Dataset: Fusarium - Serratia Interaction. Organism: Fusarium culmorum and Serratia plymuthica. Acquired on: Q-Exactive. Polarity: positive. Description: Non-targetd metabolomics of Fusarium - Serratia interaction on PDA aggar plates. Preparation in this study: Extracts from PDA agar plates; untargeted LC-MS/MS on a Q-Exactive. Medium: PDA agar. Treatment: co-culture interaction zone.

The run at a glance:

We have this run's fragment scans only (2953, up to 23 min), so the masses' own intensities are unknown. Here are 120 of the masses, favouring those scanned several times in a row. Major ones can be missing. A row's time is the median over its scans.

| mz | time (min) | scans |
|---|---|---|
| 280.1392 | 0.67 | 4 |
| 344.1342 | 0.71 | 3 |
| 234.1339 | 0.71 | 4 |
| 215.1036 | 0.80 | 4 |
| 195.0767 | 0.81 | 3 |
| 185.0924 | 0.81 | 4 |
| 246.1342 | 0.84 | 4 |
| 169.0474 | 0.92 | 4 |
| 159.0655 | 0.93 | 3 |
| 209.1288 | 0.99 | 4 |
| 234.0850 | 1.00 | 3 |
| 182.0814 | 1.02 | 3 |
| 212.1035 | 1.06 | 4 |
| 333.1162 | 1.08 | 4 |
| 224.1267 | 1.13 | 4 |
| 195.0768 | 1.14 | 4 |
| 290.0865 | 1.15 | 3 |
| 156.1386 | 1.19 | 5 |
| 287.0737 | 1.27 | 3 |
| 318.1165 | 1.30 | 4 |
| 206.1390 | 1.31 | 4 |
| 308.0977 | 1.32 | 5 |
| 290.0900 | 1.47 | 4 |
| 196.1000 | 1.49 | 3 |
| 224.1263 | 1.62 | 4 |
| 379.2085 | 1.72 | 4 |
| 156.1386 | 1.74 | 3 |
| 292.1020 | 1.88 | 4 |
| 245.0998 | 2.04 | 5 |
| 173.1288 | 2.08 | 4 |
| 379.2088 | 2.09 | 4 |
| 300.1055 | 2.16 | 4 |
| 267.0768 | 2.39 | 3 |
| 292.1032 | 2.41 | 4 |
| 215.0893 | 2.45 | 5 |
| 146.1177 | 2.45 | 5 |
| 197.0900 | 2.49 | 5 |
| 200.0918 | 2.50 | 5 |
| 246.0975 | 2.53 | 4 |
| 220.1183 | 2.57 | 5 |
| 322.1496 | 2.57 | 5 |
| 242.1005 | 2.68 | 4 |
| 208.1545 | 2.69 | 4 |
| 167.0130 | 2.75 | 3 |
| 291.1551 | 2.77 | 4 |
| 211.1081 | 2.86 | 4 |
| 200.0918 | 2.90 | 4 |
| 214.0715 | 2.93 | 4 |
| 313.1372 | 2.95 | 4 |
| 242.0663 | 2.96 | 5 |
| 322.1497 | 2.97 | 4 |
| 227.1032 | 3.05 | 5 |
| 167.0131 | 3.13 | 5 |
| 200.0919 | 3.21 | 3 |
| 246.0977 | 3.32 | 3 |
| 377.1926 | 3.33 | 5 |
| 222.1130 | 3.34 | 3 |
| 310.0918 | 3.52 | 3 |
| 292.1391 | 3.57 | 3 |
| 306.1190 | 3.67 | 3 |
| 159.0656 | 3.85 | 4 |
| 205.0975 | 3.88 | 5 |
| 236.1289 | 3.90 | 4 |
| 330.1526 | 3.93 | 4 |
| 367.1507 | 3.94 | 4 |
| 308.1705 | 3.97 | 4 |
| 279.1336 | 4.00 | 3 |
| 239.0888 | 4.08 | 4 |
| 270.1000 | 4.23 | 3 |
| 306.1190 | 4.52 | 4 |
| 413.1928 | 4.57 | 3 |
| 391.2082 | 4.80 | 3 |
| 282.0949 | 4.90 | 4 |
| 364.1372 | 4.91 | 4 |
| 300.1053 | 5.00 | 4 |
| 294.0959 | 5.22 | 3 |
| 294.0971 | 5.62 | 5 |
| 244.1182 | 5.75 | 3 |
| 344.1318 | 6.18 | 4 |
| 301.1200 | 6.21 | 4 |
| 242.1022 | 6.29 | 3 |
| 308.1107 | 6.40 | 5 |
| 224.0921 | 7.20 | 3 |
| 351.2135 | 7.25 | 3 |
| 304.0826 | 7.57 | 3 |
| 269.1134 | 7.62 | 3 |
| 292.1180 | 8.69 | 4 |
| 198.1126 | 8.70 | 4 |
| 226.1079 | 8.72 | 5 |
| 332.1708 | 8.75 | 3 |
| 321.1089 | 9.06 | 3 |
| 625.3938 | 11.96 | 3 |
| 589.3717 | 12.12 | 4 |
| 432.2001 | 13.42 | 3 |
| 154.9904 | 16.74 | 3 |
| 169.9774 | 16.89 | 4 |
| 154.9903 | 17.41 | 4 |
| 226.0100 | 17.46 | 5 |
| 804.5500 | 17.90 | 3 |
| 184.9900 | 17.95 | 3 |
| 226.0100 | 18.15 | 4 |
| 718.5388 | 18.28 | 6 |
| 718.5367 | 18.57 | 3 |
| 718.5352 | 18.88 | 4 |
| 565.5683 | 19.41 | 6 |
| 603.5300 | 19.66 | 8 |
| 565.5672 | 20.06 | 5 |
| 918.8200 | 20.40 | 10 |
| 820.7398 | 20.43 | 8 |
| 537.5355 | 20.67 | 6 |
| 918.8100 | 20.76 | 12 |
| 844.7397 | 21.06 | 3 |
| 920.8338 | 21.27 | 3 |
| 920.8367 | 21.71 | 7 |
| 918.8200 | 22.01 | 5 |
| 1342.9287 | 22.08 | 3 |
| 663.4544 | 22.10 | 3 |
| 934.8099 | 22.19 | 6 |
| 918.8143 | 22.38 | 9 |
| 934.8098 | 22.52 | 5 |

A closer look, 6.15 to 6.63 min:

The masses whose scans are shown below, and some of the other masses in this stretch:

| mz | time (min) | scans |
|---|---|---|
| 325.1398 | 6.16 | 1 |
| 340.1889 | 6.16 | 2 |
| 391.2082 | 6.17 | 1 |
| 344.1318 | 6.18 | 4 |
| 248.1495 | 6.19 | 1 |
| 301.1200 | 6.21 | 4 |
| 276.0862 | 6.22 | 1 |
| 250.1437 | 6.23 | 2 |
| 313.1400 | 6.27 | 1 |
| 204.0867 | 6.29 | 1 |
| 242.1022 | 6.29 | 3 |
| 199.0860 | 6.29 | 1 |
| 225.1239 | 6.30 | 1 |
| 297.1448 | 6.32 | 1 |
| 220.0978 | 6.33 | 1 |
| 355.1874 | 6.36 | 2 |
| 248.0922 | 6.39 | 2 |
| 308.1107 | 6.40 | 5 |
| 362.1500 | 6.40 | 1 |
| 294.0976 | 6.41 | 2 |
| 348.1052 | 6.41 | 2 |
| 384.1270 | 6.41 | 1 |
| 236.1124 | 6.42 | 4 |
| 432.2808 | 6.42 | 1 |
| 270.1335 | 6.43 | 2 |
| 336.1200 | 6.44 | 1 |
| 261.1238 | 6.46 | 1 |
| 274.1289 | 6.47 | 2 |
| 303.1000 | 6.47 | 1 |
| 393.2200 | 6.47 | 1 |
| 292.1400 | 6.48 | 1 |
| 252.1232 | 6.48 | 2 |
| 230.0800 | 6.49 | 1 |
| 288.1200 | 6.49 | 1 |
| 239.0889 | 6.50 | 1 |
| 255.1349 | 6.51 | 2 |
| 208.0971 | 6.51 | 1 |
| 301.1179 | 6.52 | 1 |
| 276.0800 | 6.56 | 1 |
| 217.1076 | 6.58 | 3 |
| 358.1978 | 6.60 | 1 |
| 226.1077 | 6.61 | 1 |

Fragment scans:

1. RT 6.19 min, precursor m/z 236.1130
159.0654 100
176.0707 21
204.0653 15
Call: Composition C9H18NO6+; not identified further.
Annotated peaks: 159.0654 C7H11O4+ (C2H7NO2 lost)
Possible structures for C9H14O6 [M+NH4]+ (probability): triacetin, CC(=O)OCC(COC(C)=O)OC(C)=O (0.39) | something else (0.61)

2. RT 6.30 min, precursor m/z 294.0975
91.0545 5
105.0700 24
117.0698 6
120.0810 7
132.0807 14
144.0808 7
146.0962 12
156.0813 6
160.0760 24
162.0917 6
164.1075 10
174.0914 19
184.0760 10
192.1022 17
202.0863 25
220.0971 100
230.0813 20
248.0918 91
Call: Composition C14H16NO6+; not identified further. Class: Carboxylic acids and derivatives.
Annotated peaks: 248.0918 C13H14NO4+ (CH2O2 lost) | 230.0813 C13H12NO3+ (CH2O2 + H2O lost) | 220.0971 C12H14NO3+ (C2H2O3 lost) | 202.0863 C12H12NO2+ (C2H4O4 lost) | 192.1022 C11H14NO2+ | 184.0760 C12H10NO+ | 174.0914 C11H12NO+ | 164.1075 C10H14NO+ | 162.0917 C10H12NO+ | 160.0760 C10H10NO+ | 156.0813 C11H10N+ | 146.0962 C10H12N+ | 144.0808 C10H10N+ | 132.0807 C9H10N+ | 120.0810 C8H10N+ | 117.0698 C9H9+ | 105.0700 C8H9+ | 91.0545 C7H7+

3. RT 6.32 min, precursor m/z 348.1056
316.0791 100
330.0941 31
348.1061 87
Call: Losses from the precursor: H2O to 330.0941, CH4O to 316.0791. Formula candidates: C15H19NNaO7+ 0.63; C12H23KNO8+ 0.21. Top candidate: [M+Na]+ of C15H19NO7. Under C15H19NNaO7+: peaks explained: 330.0941 C15H17NNaO6+, 316.0791 C14H15NNaO6+. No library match.

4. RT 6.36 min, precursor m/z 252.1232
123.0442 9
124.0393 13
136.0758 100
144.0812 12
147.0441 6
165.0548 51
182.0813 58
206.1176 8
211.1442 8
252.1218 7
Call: [M+H]+, C13H17NO4, CCCC(=O)NC(Cc1ccc(O)cc1)C(=O)O, Tyr-C4:0 [level 2] Stereochemistry is not determined.
Annotated peaks: 252.1218 C13H18NO4+ precursor | 206.1176 C12H16NO2+ (CH2O2 lost) | 182.0813 C9H12NO3+ from *NC(Cc1ccc(O)cc1)C(=O)O | 165.0548 C9H9O3+ from *C(Cc1ccc(O)cc1)C(=O)O | 147.0441 C9H7O2+ | 136.0758 C8H10NO+ tyrosine immonium | 123.0442 C7H7O2+

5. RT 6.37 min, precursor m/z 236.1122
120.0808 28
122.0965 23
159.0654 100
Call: Ion formula probably C9H18NO6+. A better scan would help confirm this.
Annotated peaks: 159.0654 C7H11O4+ (C2H7NO2 lost)

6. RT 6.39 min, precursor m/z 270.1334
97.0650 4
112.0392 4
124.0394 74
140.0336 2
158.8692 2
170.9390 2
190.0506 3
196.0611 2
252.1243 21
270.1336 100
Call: Ion C13H20NO5+, likely [M+H]+ of C13H19NO5; structure open.
Annotated peaks: 270.1336 C13H20NO5+ precursor | 252.1243 C13H18NO4+ (H2O lost) | 190.0506 C10H8NO3+ | 124.0394 C6H6NO2+ | 112.0392 C5H6NO2+ | 97.0650 C6H9O+
Possible structures for C13H19NO5 [M+H]+ (probability): COC(O)(CC(C)C)C1Oc2cc(C)[nH]c(=O)c2O1 (0.12) | something else (0.88)

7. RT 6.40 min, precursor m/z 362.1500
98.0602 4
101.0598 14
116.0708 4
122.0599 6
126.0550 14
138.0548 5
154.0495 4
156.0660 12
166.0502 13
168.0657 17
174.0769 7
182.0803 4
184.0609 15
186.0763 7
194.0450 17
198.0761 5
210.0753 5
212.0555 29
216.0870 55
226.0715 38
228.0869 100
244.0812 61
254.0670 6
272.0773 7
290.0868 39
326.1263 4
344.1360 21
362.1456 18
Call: Low-mass fragments fit 156.0660 C7H10NO3+. No formula scored well. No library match.

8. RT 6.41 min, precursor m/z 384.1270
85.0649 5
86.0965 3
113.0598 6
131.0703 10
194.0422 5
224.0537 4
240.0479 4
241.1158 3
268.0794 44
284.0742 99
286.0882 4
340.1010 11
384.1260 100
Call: Ion C15H23NNaO9+, likely [M+Na]+ of C15H23NO9; structure open. This ion alone may not settle the call.
Annotated peaks: 384.1260 C15H23NNaO9+ precursor | 340.1010 C13H19NNaO8+ (C2H4O lost) | 284.0742 C10H15NNaO7+ | 268.0794 C10H15NNaO6+ | 240.0479 C8H11NNaO6+ | 194.0422 C7H9NNaO4+ | 131.0703 C6H11O3+ | 113.0598 C6H9O2+ | 85.0649 C5H9O+

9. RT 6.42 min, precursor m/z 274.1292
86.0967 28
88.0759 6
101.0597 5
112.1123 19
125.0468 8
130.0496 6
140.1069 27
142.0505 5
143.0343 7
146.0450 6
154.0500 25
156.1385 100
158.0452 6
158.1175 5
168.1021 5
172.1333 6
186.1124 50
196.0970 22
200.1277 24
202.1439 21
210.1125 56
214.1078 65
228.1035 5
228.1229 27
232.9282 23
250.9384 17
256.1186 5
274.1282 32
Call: Composition C12H20NO6+; not identified further.
Annotated peaks: 274.1282 C12H20NO6+ precursor | 256.1186 C12H18NO5+ (H2O lost) | 228.1229 C11H18NO4+ (CH2O2 lost) | 214.1078 C10H16NO4+ (C2H4O2 lost) | 210.1125 C11H16NO3+ (CH2O2 + H2O lost) | 202.1439 C10H20NO3+ (C2O3 lost) | 200.1277 C10H18NO3+ (C2H2O3 lost) | 196.0970 C10H14NO3+ (C2H6O3 lost) | 186.1124 C9H16NO3+ (C3H4O3 lost) | 172.1333 C9H18NO2+ | 168.1021 C9H14NO2+ | 158.1175 C8H16NO2+ | 158.0452 C6H8NO4+ | 156.1385 C9H18NO+ | 154.0500 C7H8NO3+ | 146.0450 C5H8NO4+ | 143.0343 C6H7O4+ | 142.0505 C6H8NO3+ | 140.1069 C8H14NO+ | 130.0496 C5H8NO3+ | 112.1123 C7H14N+ | 101.0597 C5H9O2+ | 88.0759 C4H10NO+ | 86.0967 C5H12N+

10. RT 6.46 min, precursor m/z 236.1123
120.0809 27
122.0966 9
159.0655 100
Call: Ion formula probably C9H18NO6+. A better scan would help confirm this.
Annotated peaks: 159.0655 C7H11O4+ (C2H7NO2 lost)

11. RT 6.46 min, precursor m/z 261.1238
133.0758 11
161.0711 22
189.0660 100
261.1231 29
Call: Composition C14H17N2O3+; not identified further.
Annotated peaks: 261.1231 C14H17N2O3+ precursor | 189.0660 C10H9N2O2+ (C4H8O lost) | 161.0711 C9H9N2O+ | 133.0758 C8H9N2+

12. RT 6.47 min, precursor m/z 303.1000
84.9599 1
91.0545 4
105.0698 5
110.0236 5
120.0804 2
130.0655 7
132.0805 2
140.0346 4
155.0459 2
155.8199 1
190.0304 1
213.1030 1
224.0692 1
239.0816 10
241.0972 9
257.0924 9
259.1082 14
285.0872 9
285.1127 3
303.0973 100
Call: Ion C15H15N2O5+, likely [M+H]+ of C15H14N2O5; structure open.
Annotated peaks: 303.0973 C15H15N2O5+ precursor | 285.0872 C15H13N2O4+ (H2O lost) | 259.1082 C14H15N2O3+ (CO2 lost) | 257.0924 C14H13N2O3+ (CH2O2 lost) | 241.0972 C14H13N2O2+ (CH2O3 lost) | 239.0816 C14H11N2O2+ (CH2O2 + H2O lost) | 213.1030 C13H13N2O+ (C2H2O4 lost) | 155.0459 C6H7N2O3+ | 140.0346 C6H6NO3+ | 132.0805 C9H10N+ | 130.0655 C9H8N+ | 120.0804 C8H10N+ | 110.0236 C5H4NO2+ | 105.0698 C8H9+ | 91.0545 C7H7+

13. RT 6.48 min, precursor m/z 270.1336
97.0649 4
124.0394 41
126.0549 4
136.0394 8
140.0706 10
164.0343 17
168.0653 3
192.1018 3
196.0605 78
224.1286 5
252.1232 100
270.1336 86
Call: Ion C13H20NO5+, likely [M+H]+ of C13H19NO5; structure open. Class: Carboxylic acids and derivatives.
Annotated peaks: 270.1336 C13H20NO5+ precursor | 252.1232 C13H18NO4+ (H2O lost) | 224.1286 C12H18NO3+ (CH2O2 lost) | 196.0605 C9H10NO4+ (C4H10O lost) | 140.0706 C7H10NO2+ | 136.0394 C7H6NO2+ | 126.0549 C6H8NO2+ | 124.0394 C6H6NO2+
Possible structures for C13H19NO5 [M+H]+ (probability): COC(O)(CC(C)C)C1Oc2cc(C)[nH]c(=O)c2O1 (0.13) | something else (0.87)

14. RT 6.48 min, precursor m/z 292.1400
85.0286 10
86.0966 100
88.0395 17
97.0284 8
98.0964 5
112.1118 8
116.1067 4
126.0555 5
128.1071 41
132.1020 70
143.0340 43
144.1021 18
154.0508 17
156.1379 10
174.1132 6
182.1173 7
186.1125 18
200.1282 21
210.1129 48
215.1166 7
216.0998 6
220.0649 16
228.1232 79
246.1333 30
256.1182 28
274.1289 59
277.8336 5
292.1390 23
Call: Ion C12H22NO7+, likely [M+H]+ of C12H21NO7; structure open.
Annotated peaks: 292.1390 C12H22NO7+ precursor | 274.1289 C12H20NO6+ (H2O lost) | 256.1182 C12H18NO5+ (2 H2O lost) | 246.1333 C11H20NO5+ (CH2O2 lost) | 228.1232 C11H18NO4+ (CH2O2 + H2O lost) | 210.1129 C11H16NO3+ | 200.1282 C10H18NO3+ (C2H4O4 lost) | 186.1125 C9H16NO3+ | 182.1173 C10H16NO2+ | 174.1132 C8H16NO3+ | 156.1379 C9H18NO+ | 154.0508 C7H8NO3+ | 144.1021 C7H14NO2+ | 143.0340 C6H7O4+ | 132.1020 C6H14NO2+ | 128.1071 C7H14NO+ | 126.0555 C6H8NO2+ | 116.1067 C6H14NO+ | 112.1118 C7H14N+ | 98.0964 C6H12N+ | 97.0284 C5H5O2+ | 88.0395 C3H6NO2+ | 86.0966 C5H12N+ | 85.0286 C4H5O2+
Possible structures for C12H21NO7 [M+H]+ (probability): CC(C)CC(N=CC1(O)OCC(O)C(O)C1O)C(=O)O (0.06) | CC(C)CC(NCC1(O)OC(CO)C(=O)C1O)C(=O)O (in silico) (0.04) | something else (0.90)

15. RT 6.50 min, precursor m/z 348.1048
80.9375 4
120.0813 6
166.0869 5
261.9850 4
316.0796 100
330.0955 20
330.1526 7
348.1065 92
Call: Losses from the precursor: H2O to 330.0955, CH4O to 316.0796. Formula candidates: C10H23NO10P+ 0.50; C12H18N3O9+ 0.31. Top candidate: [M+H]+ of C10H22NO10P. Under C10H23NO10P+: assigned product ions: 330.0955 C10H21NO9P+, 316.0796 C9H19NO9P+, 166.0869 C9H12NO2+, 120.0813 C8H10N+. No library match.

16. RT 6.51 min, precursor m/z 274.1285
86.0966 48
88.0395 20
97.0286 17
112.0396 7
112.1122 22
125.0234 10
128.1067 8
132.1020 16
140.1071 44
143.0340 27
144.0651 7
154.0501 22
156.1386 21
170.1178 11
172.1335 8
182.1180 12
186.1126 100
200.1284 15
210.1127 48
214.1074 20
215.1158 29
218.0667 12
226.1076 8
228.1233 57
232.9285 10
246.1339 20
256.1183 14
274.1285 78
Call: Comes out with scan 14, and together they fit one molecule, C12H21NO7, as [M+H]+ there and [M+H-H2O]+ here. The ion is then C12H20NO6+.
Annotated peaks: 274.1285 C12H20NO6+ precursor | 256.1183 C12H18NO5+ (H2O lost) | 246.1339 C11H20NO5+ (CO lost) | 228.1233 C11H18NO4+ (CH2O2 lost) | 226.1076 C11H16NO4+ (CH4O2 lost) | 218.0667 C8H12NO6+ (C4H8 lost) | 214.1074 C10H16NO4+ (C2H4O2 lost) | 210.1127 C11H16NO3+ (CH2O2 + H2O lost) | 200.1284 C10H18NO3+ (C2H2O3 lost) | 186.1126 C9H16NO3+ (C3H4O3 lost) | 182.1180 C10H16NO2+ (C2H4O4 lost) | 172.1335 C9H18NO2+ | 170.1178 C9H16NO2+ | 156.1386 C9H18NO+ | 154.0501 C7H8NO3+ | 144.0651 C6H10NO3+ | 143.0340 C6H7O4+ | 140.1071 C8H14NO+ | 132.1020 C6H14NO2+ | 128.1067 C7H14NO+ | 125.0234 C6H5O3+ | 112.1122 C7H14N+ | 112.0396 C5H6NO2+ | 97.0286 C5H5O2+ | 88.0395 C3H6NO2+ | 86.0966 C5H12N+

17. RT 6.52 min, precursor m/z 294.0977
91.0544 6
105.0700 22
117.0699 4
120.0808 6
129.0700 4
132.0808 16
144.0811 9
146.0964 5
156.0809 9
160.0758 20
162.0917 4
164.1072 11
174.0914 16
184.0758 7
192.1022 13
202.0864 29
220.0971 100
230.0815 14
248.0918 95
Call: Composition C14H16NO6+; not identified further.
Annotated peaks: 248.0918 C13H14NO4+ (CH2O2 lost) | 230.0815 C13H12NO3+ (CH2O2 + H2O lost) | 220.0971 C12H14NO3+ (C2H2O3 lost) | 202.0864 C12H12NO2+ (C2H4O4 lost) | 192.1022 C11H14NO2+ | 184.0758 C12H10NO+ | 174.0914 C11H12NO+ | 164.1072 C10H14NO+ | 160.0758 C10H10NO+ | 156.0809 C11H10N+ | 146.0964 C10H12N+ | 144.0811 C10H10N+ | 132.0808 C9H10N+ | 120.0808 C8H10N+ | 117.0699 C9H9+ | 105.0700 C8H9+ | 91.0544 C7H7+

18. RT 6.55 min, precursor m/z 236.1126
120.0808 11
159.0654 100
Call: [M+NH4]+ of C9H14O6; probably triacetin, CC(=O)OCC(COC(C)=O)OC(C)=O or a near isomer.
Annotated peaks: 159.0654 C7H11O4+ (C2H7NO2 lost)
Possible structures for C9H14O6 [M+NH4]+ (probability): triacetin, CC(=O)OCC(COC(C)=O)OC(C)=O (0.45) | something else (0.55)

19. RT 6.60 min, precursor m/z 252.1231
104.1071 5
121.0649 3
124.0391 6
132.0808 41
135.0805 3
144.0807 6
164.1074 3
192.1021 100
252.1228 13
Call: Composition C13H18NO4+; not identified further.
Annotated peaks: 252.1228 C13H18NO4+ precursor | 192.1021 C11H14NO2+ (C2H4O2 lost) | 144.0807 C10H10N+ | 132.0808 C9H10N+ | 124.0391 C6H6NO2+ | 104.1071 C5H14NO+

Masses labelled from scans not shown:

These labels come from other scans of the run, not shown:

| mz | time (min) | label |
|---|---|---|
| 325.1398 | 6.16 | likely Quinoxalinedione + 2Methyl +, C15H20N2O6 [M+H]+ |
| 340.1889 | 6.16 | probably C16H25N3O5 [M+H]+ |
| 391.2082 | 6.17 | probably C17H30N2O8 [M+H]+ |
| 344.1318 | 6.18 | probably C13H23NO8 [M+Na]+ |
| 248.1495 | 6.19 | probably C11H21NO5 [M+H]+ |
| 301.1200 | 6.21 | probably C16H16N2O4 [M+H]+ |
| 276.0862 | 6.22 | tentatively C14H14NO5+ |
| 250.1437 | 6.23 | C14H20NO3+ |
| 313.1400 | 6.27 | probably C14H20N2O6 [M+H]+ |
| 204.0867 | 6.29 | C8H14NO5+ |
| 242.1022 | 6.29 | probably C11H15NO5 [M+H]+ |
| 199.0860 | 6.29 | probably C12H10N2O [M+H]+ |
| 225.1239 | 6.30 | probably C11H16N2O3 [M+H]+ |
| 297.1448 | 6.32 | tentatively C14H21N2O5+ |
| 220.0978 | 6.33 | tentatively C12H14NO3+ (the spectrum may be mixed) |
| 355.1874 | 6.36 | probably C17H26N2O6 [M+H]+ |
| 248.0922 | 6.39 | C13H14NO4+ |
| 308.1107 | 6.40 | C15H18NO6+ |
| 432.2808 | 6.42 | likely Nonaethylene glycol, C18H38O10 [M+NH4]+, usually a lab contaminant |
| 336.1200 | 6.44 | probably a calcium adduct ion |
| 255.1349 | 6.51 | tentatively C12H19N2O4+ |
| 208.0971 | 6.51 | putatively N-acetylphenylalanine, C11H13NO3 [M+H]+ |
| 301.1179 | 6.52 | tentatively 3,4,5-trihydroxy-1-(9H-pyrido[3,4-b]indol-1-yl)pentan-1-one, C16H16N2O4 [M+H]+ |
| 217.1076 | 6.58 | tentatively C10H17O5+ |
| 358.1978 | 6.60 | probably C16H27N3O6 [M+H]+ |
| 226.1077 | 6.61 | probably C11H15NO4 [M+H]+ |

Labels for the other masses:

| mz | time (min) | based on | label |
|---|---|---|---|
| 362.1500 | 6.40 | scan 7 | not assigned |
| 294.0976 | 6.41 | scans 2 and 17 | C14H16NO6+ |
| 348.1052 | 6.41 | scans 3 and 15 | not assigned |
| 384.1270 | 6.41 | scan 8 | probably C15H23NO9 [M+Na]+ |
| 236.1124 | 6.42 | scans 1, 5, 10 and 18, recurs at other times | likely triacetin or an isomer, C9H14O6 [M+NH4]+ (perhaps background, or a peak's tail) |
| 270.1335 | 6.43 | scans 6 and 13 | probably C13H19NO5 [M+H]+ |
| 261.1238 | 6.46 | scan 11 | C14H17N2O3+ |
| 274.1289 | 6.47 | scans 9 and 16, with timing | probably [M+H-H2O]+ of the molecule that gives 292.1400 (C12H21NO7) |
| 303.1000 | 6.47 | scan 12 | probably C15H14N2O5 [M+H]+ |
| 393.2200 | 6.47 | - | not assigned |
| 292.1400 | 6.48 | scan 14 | probably C12H21NO7 [M+H]+ |
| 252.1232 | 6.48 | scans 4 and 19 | putatively Tyr-C4:0, C13H17NO4 [M+H]+ |
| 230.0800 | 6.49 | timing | probably [M+Na]+ of the molecule that gives 208.0971 (putatively N-acetylphenylalanine) |
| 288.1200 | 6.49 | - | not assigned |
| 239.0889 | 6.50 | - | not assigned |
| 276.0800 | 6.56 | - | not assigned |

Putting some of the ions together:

- At 6.48 min, 2 masses probably come from one molecule, C12H21NO7: 292.1400 [M+H]+ and 274.1289 [M+H-H2O]+.
- At 6.51 min, 2 masses probably come from one molecule, putatively N-acetylphenylalanine (C11H13NO3): 208.0971 [M+H]+ and 230.0800 [M+Na]+.